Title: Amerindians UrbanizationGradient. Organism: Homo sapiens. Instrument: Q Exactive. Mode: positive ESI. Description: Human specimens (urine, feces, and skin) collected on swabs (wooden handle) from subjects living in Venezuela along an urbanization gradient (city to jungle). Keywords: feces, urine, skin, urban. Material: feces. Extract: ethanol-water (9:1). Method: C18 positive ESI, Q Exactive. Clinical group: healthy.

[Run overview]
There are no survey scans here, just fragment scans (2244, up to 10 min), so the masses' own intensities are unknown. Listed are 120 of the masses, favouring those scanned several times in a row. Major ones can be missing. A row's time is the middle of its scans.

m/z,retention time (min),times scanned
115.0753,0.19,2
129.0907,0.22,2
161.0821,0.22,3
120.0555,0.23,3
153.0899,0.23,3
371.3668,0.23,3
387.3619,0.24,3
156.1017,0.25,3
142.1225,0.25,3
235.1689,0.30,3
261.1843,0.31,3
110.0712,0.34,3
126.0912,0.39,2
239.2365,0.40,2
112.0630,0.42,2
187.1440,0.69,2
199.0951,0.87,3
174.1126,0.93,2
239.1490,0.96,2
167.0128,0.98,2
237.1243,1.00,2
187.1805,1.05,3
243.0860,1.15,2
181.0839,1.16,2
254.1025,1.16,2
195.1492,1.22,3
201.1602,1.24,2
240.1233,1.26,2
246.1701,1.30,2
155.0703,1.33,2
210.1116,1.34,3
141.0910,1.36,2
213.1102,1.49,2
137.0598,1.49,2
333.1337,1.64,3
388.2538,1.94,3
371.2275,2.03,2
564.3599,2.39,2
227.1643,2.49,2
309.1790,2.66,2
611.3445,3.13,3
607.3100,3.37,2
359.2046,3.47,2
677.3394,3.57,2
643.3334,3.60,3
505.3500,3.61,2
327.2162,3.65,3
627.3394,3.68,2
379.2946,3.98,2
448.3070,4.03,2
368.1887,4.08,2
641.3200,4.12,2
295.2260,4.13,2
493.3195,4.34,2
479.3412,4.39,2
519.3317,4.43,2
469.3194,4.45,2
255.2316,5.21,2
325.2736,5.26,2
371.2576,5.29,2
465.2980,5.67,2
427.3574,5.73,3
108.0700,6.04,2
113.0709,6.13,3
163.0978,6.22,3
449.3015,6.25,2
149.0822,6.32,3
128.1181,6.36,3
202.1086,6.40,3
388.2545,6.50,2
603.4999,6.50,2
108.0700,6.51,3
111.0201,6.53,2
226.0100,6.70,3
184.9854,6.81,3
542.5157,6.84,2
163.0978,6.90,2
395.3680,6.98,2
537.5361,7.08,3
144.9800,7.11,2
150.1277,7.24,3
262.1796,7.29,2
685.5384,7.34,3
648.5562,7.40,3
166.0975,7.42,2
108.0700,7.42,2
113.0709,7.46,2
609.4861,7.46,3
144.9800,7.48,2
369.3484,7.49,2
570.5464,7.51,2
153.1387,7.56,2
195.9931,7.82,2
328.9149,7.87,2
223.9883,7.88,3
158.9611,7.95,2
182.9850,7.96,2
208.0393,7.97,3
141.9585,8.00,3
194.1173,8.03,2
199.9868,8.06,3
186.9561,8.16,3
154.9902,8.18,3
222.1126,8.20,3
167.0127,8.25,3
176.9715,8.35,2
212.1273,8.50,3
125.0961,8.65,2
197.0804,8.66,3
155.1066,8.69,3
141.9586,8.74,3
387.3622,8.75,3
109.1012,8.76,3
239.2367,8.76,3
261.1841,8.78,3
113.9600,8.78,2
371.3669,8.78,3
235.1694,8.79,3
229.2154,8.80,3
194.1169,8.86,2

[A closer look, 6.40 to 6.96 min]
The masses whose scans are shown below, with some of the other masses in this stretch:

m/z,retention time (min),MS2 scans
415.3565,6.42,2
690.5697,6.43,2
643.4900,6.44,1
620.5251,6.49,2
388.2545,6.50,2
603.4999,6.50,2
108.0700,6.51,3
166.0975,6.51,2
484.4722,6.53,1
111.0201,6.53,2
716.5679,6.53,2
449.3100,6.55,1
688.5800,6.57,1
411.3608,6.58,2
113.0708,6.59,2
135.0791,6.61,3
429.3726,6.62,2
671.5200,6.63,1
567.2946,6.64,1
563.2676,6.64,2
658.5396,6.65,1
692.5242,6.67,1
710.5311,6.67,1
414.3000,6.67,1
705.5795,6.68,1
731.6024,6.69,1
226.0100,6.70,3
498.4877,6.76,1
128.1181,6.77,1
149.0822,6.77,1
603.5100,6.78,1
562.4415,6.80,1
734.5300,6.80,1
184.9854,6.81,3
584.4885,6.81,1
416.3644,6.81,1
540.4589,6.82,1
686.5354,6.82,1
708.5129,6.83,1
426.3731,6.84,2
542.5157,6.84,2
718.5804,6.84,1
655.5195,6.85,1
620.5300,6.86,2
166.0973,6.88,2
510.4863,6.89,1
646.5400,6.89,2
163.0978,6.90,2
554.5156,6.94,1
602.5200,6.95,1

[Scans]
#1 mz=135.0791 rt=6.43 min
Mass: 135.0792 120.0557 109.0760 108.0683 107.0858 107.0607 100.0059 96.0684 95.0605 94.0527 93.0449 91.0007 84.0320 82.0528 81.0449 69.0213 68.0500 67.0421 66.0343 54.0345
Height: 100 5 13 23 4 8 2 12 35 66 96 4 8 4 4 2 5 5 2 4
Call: Losses from the precursor: HCN to 108.0683. Fragments with one fitting formula: 95.0605 C5H7N2+, 93.0449 C5H5N2+, 68.0500 C4H6N+.

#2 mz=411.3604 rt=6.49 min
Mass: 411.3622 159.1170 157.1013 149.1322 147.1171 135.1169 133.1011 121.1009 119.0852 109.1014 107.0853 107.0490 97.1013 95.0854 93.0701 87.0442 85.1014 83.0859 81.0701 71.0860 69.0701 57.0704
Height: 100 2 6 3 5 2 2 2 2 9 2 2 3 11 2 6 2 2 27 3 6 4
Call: Ion C29H47O+, likely [M+H]+ of C29H46O; structure open. Estimated probability 0.81.
Peak assignments:
57.0704 C4H9+
69.0701 C5H9+
71.0860 C5H11+
81.0701 C6H9+
83.0859 C6H11+
85.1014 C6H13+
93.0701 C7H9+
95.0854 C7H11+
97.1013 C7H13+
107.0490 C7H7O+
107.0853 C8H11+
109.1014 C8H13+
119.0852 C9H11+
133.1011 C10H13+
135.1169 C10H15+
147.1171 C11H15+
149.1322 C11H17+
157.1013 C12H13+
159.1170 C12H15+
411.3622 C29H47O+ precursor
Ranked candidates:
Stigmasta-3,5-dien-7-one, CCC(CCC(C)C1CCC2C3C(=O)C=C4C=CCCC4(C)C3CCC12C)C(C)C as [M+H]+ 0.32
CCC(CCC(C)C1CCC2C3C(=O)C=C4CC(O)CCC4(C)C3CCC12C)C(C)C as [M+H-H2O]+ 0.06
Stigmasta-4,6-dien-3-one, CCC(CCC(C)C1CCC2C3C=CC4=CC(=O)CCC4(C)C3CCC12C)C(C)C as [M+H]+ 0.04
not listed 0.58

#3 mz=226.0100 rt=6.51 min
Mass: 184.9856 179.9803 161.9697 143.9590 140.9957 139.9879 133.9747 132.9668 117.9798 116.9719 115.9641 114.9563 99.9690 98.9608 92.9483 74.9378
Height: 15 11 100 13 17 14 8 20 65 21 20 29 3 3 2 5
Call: Likely inorganic or metal-containing ion. Estimated probability 0.80.

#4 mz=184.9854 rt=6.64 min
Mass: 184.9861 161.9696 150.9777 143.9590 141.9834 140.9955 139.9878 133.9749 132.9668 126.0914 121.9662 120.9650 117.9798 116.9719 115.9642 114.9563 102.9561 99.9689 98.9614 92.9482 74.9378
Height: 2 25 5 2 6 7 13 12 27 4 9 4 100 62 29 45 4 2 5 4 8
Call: Likely inorganic or metal-containing ion. Estimated probability 0.80.

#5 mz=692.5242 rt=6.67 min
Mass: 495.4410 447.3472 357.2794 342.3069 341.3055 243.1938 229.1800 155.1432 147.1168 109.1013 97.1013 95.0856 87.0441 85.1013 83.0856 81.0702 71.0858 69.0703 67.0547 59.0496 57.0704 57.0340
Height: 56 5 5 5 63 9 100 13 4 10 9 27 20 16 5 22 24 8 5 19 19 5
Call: Composition C42H71NNaO5+; not identified further. Another ion of the same compound would help confirm this. Estimated probability 0.91.
Peak assignments:
57.0340 C3H5O+
57.0704 C4H9+
59.0496 C3H7O+
67.0547 C5H7+
69.0703 C5H9+
71.0858 C5H11+
81.0702 C6H9+
83.0856 C6H11+
85.1013 C6H13+
87.0441 C4H7O2+
95.0856 C7H11+
97.1013 C7H13+
109.1013 C8H13+
147.1168 C11H15+
155.1432 C10H19O+
229.1800 C13H25O3+
341.3055 C21H41O3+
357.2794 C24H37O2+

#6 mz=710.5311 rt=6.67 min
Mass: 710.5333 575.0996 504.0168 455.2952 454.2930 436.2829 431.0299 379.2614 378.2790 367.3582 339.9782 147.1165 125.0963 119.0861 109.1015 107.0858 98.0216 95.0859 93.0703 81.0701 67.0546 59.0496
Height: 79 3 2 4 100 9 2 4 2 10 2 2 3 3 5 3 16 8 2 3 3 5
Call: Ion C42H73NNaO6+, likely [M+Na]+ of C42H73NO6; structure open. Estimated probability 0.83. Class: Steroids and steroid derivatives. Another ion of the same compound would help confirm this.
Peak assignments:
59.0496 C3H7O+
95.0859 C7H11+
98.0216 C2H5NNaO2+
109.1015 C8H13+
367.3582 C24H47O2+
436.2829 C26H39NNaO3+
454.2930 C26H41NNaO4+
710.5333 C42H73NNaO6+ precursor

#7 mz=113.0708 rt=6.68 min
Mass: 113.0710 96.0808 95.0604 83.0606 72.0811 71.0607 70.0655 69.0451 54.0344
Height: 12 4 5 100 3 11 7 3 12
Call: Ion C5H9N2O+, likely [M+H]+ of C5H8N2O; structure open. Estimated probability 0.77.
Peak assignments:
54.0344 C3H4N+ loss of C2H5NO
70.0655 C4H8N+ loss of HNCO
71.0607 C3H7N2+ loss of C2H2O
83.0606 C4H7N2+ loss of CH2O
95.0604 C5H7N2+ loss of H2O
113.0710 C5H9N2O+ precursor

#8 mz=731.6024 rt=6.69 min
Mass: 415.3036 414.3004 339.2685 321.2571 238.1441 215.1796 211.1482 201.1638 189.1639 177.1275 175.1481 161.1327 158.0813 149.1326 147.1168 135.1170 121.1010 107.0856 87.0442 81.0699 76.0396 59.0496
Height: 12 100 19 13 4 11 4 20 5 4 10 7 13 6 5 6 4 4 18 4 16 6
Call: Tentative formulas, best first: C41H84N2O6P+ 0.14. Fragments with one fitting formula: 161.1327 C12H17+, 149.1326 C11H17+, 135.1170 C10H15+, 87.0442 C4H7O2+, 76.0396 C2H6NO2+, 59.0496 C3H7O+.

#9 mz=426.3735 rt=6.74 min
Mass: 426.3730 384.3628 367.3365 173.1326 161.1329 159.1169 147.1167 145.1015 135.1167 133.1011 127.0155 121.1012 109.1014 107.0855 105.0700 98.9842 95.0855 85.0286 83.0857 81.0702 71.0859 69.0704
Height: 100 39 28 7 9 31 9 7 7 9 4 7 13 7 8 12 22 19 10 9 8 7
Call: Tentative composition C29H48NO+. Estimated probability 0.76. Class: Steroids and steroid derivatives.
Peak assignments:
69.0704 C5H9+
71.0859 C5H11+
81.0702 C6H9+
83.0857 C6H11+
95.0855 C7H11+
105.0700 C8H9+
107.0855 C8H11+
109.1014 C8H13+
133.1011 C10H13+
135.1167 C10H15+
145.1015 C11H13+
147.1167 C11H15+
159.1169 C12H15+
161.1329 C12H17+
173.1326 C13H17+
367.3365 C27H43+ loss of C2H5NO
384.3628 C27H46N+ loss of C2H2O
426.3730 C29H48NO+ precursor
Ranked candidates:
CC(=O)NC1CCC2(C)C(=CC=C3C2CCC2(C)C3CCC2C(C)CCCC(C)C)C1 as [M+H]+ 0.07
CC(=O)NC1CC2C3CCC(C(C)CCCC(C)C)C3(C)CCC2C2(C)CCC(O)CC12O as [M+H-2H2O]+ 0.04
not listed 0.89

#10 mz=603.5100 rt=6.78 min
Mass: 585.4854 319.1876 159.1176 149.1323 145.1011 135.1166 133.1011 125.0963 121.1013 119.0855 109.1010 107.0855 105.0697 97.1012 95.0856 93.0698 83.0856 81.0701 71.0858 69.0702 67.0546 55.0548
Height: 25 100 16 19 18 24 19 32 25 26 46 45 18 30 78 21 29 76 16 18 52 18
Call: Fragments with one fitting formula: 159.1176 C12H15+, 149.1323 C11H17+, 145.1011 C11H13+, 135.1166 C10H15+, 133.1011 C10H13+, 119.0855 C9H11+, 109.1010 C8H13+, 107.0855 C8H11+, 105.0697 C8H9+, 97.1012 C7H13+, 95.0856 C7H11+, 93.0698 C7H9+, 83.0856 C6H11+, 81.0701 C6H9+, 71.0858 C5H11+, 69.0702 C5H9+, 67.0546 C5H7+, 55.0548 C4H7+.

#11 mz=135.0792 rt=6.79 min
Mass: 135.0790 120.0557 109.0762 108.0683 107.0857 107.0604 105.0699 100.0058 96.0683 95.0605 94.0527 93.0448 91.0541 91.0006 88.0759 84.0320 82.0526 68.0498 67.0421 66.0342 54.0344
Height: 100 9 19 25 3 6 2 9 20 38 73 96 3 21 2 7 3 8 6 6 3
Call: Losses from the precursor: HCN to 108.0683. Fragments with one fitting formula: 107.0604 C6H7N2+, 95.0605 C5H7N2+, 93.0448 C5H5N2+, 68.0498 C4H6N+, 66.0342 C4H4N+.

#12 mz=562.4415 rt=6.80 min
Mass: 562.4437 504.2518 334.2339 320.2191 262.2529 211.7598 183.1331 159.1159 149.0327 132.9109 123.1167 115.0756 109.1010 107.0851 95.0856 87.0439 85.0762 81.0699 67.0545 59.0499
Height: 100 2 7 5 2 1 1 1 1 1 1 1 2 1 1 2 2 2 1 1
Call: [M+Na]+ of C32H61NO5; a weak lead is CC(C)CCCCCCCCCCCC(=O)OC(CCCCCCCCCC(C)C)CC(=O)NCC(=O)O or something close to it. Another ion of the same compound would help confirm this. Estimated probability 0.51.
Peak assignments:
59.0499 C3H7O+
67.0545 C5H7+
81.0699 C6H9+
87.0439 C4H7O2+
95.0856 C7H11+
107.0851 C8H11+
109.1010 C8H13+
115.0756 C6H11O2+
123.1167 C9H15+
159.1159 C12H15+
262.2529 C18H32N+
320.2191 C17H31NNaO3+
334.2339 C18H33NNaO3+
562.4437 C32H61NNaO5+ precursor

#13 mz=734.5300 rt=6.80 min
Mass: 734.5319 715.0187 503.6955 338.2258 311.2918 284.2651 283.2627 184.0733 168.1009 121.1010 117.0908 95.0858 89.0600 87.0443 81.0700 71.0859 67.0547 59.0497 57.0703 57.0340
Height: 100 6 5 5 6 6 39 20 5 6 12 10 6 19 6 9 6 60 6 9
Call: Tentative formulas, best first: C39H77NO9P+ 0.39. Fragments with one fitting formula: 95.0858 C7H11+, 89.0600 C4H9O2+, 87.0443 C4H7O2+, 81.0700 C6H9+, 71.0859 C5H11+, 67.0547 C5H7+, 59.0497 C3H7O+, 57.0703 C4H9+, 57.0340 C3H5O+.

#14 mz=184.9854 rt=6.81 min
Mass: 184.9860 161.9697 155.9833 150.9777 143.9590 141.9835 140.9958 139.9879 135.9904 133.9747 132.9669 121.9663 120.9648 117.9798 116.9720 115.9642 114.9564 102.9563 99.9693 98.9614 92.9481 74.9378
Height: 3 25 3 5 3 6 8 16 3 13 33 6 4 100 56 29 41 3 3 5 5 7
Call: Likely inorganic or metal-containing ion. Estimated probability 0.80.

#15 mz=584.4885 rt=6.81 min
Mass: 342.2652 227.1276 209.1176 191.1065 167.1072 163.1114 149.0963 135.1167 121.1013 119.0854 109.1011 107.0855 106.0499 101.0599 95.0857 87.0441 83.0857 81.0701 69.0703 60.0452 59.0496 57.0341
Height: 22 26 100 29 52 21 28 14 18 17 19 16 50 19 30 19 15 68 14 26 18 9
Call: Tentative composition C34H66NO6+. The call may need more than this one scan. Estimated probability 0.56.
Peak assignments:
57.0341 C3H5O+
59.0496 C3H7O+
60.0452 C2H6NO+
69.0703 C5H9+
81.0701 C6H9+
83.0857 C6H11+
87.0441 C4H7O2+
95.0857 C7H11+
101.0599 C5H9O2+
106.0499 C3H8NO3+
107.0855 C8H11+
109.1011 C8H13+
119.0854 C9H11+
135.1167 C10H15+
149.0963 C10H13O+
163.1114 C11H15O+
167.1072 C10H15O2+
191.1065 C12H15O2+
209.1176 C12H17O3+
227.1276 C12H19O4+
342.2652 C19H36NO4+

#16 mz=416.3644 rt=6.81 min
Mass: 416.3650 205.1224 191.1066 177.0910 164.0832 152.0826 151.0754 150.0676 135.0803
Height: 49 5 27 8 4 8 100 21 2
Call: Tentative formulas, best first: C24H51NO2P+ 0.14.

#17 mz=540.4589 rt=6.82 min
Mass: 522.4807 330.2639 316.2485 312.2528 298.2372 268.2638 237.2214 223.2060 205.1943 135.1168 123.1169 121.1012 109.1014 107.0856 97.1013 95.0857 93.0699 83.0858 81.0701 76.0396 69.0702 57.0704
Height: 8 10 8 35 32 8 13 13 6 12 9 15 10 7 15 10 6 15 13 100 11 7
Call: Elutes with scan 12, and together they fit one molecule, C32H61NO5, as [M+Na]+ there and [M+H]+ here. [M+H]+ of C32H61NO5; a weak lead is CC(C)CCCCCCCCCCCC(=O)OC(CCCCCCCCCC(C)C)CC(=O)NCC(=O)O or something close to it. Estimated probability 0.52. Class: Carboxylic acids and derivatives.
Peak assignments:
57.0704 C4H9+
69.0702 C5H9+
76.0396 C2H6NO2+
81.0701 C6H9+
83.0858 C6H11+
93.0699 C7H9+
95.0857 C7H11+
97.1013 C7H13+
107.0856 C8H11+
109.1014 C8H13+
123.1169 C9H15+
135.1168 C10H15+
205.1943 C15H25+
223.2060 C15H27O+
237.2214 C16H29O+
268.2638 C17H34NO+
298.2372 C17H32NO3+
312.2528 C18H34NO3+
316.2485 C17H34NO4+
330.2639 C18H36NO4+
Ranked candidates for C32H61NO5 [M+H]+:
CC(C)CCCCCCCCCCCC(=O)OC(CCCCCCCCCC(C)C)CC(=O)NCC(=O)O 0.36
2-(8-pentadecanoyloxypentadecanoylamino)acetic acid, CCCCCCCCCCCCCCC(=O)OC(CCCCCCC)CCCCCCC(=O)NCC(=O)O 0.06
CC(C)CCCCCCCCCCC(=O)OC(CCCCCCCCCCC(C)C)CC(=O)NCC(=O)O 0.04
not listed 0.54

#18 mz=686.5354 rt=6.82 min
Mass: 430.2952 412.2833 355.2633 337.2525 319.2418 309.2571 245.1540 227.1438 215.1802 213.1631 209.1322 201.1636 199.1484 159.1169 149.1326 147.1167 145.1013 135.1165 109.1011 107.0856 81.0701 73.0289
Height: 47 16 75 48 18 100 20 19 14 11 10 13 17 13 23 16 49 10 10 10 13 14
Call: Ion C42H72NO6+, likely [M+H]+ of C42H71NO6; structure open. Estimated probability 0.98.
Peak assignments:
73.0289 C3H5O2+
81.0701 C6H9+
107.0856 C8H11+
109.1011 C8H13+
135.1165 C10H15+
145.1013 C11H13+
147.1167 C11H15+
149.1326 C11H17+
159.1169 C12H15+
199.1484 C15H19+
201.1636 C15H21+
209.1322 C16H17+
213.1631 C16H21+
215.1802 C16H23+
227.1438 C16H19O+
245.1540 C16H21O2+
309.2571 C23H33+
319.2418 C24H31+
337.2525 C24H33O+
355.2633 C24H35O2+
412.2833 C26H38NO3+
430.2952 C26H40NO4+
Ranked candidates for C42H71NO6 [M+H]+:
CCCCCCCCCCCCCCCC(=O)OC1CCC2(C)C(CCC3C2CC(=O)C2(C)C(C(C)CCC(=O)NCC(=O)O)CCC32)C1 (in silico) 0.17
not listed 0.83

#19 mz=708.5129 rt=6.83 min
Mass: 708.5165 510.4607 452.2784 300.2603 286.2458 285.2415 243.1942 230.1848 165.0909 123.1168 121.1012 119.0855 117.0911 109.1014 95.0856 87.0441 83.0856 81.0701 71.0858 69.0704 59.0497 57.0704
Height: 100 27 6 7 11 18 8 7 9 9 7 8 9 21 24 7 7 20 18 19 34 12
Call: Elutes with scan 18, and the two masses fit one molecule, C42H71NO6, as [M+H]+ there and [M+Na]+ here. The ion is then C42H71NNaO6+.
Peak assignments:
57.0704 C4H9+
59.0497 C3H7O+
69.0704 C5H9+
71.0858 C5H11+
81.0701 C6H9+
83.0856 C6H11+
87.0441 C4H7O2+
95.0856 C7H11+
109.1014 C8H13+
117.0911 C6H13O2+
119.0855 C9H11+
123.1168 C9H15+
165.0909 C10H13O2+
243.1942 C14H27O3+
285.2415 C17H33O3+
452.2784 C26H39NNaO4+
708.5165 C42H71NNaO6+ precursor

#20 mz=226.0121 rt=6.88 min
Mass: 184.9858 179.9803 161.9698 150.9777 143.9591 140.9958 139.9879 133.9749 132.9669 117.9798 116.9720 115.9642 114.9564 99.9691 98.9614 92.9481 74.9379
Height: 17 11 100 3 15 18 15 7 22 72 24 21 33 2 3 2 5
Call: Likely inorganic or metal-containing ion. Estimated probability 0.80.

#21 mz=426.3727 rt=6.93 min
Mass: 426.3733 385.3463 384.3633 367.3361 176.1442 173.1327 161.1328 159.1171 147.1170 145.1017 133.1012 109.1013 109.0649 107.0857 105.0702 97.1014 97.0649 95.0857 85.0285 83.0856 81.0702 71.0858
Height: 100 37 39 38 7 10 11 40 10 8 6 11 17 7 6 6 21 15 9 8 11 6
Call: Tentative formulas, best first: C29H48NO+ 0.83. The first would be C29H47NO as [M+H]+. Under C29H48NO+: fragment formulas: 385.3463 C27H45O+, 384.3633 C27H46N+, 367.3361 C27H43+, 176.1442 C12H18N+, 173.1327 C13H17+, 161.1328 C12H17+, 159.1171 C12H15+, 147.1170 C11H15+, 145.1017 C11H13+, 133.1012 C10H13+, 109.1013 C8H13+, 109.0649 C7H9O+, 107.0857 C8H11+, 105.0702 C8H9+, 97.1014 C7H13+, 97.0649 C6H9O+, 95.0857 C7H11+, 83.0856 C6H11+, 81.0702 C6H9+, 71.0858 C5H11+. Losses from the precursor: C2H2O to 384.3633.

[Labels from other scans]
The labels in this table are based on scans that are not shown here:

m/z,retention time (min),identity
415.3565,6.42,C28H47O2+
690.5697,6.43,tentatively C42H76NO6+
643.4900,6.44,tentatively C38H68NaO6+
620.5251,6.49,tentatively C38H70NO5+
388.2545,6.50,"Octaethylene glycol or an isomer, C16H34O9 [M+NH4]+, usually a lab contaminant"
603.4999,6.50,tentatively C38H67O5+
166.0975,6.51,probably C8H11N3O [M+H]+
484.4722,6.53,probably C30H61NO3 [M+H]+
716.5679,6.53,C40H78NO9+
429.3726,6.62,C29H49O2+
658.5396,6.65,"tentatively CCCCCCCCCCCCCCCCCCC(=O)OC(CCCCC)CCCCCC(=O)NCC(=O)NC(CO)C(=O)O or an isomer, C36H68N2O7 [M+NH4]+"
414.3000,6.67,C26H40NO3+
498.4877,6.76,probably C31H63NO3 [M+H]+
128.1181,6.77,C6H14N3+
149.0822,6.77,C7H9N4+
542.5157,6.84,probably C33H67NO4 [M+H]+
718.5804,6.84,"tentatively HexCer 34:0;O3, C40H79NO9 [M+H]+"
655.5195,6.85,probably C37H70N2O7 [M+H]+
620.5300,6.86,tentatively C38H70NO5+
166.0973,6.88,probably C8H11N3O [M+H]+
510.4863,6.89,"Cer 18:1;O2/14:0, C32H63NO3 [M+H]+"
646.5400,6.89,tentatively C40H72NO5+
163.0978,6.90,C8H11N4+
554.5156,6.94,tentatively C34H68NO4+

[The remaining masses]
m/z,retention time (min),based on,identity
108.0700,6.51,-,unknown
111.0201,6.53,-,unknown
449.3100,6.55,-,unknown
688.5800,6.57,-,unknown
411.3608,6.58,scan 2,probably C29H46O [M+H]+
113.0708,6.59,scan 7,probably C5H8N2O [M+H]+
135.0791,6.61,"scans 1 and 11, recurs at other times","unknown (perhaps background, or a peak's tail)"
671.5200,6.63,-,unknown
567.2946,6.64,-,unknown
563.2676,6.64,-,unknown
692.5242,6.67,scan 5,probably C42H71NNaO5+
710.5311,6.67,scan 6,probably C42H73NO6 [M+Na]+
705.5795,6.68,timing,probably [M+NH4]+ of the molecule that gives 710.5311 (C42H73NO6)
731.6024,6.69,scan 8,unknown
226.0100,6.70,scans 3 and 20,probably an inorganic or metal-containing ion
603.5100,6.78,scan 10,unknown
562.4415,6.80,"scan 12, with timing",probably [M+Na]+ of the molecule that gives 540.4589 (C32H61NO5)
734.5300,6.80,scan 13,unknown
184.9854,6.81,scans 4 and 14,probably an inorganic or metal-containing ion
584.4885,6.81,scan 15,tentatively C34H66NO6+
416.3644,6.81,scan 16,unknown
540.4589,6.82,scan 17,"tentatively CC(C)CCCCCCCCCCCC(=O)OC(CCCCCCCCCC(C)C)CC(=O)NCC(=O)O or an isomer, C32H61NO5 [M+H]+"
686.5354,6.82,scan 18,probably C42H71NO6 [M+H]+
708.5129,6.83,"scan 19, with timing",probably [M+Na]+ of the molecule that gives 686.5354 (C42H71NO6)
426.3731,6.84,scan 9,tentatively C29H48NO+
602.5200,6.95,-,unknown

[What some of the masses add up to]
- At 6.67 min, 2 masses probably come from one molecule, C42H73NO6: 710.5311 [M+Na]+ and 705.5795 [M+NH4]+.
- At 6.82 min, 2 masses probably come from one molecule, tentatively CC(C)CCCCCCCCCCCC(=O)OC(CCCCCCCCCC(C)C)CC(=O)NCC(=O)O or an isomer (C32H61NO5): 540.4589 [M+H]+ and 562.4415 [M+Na]+.
- At 6.82 min, 2 masses probably come from one molecule, C42H71NO6: 686.5354 [M+H]+ and 708.5129 [M+Na]+.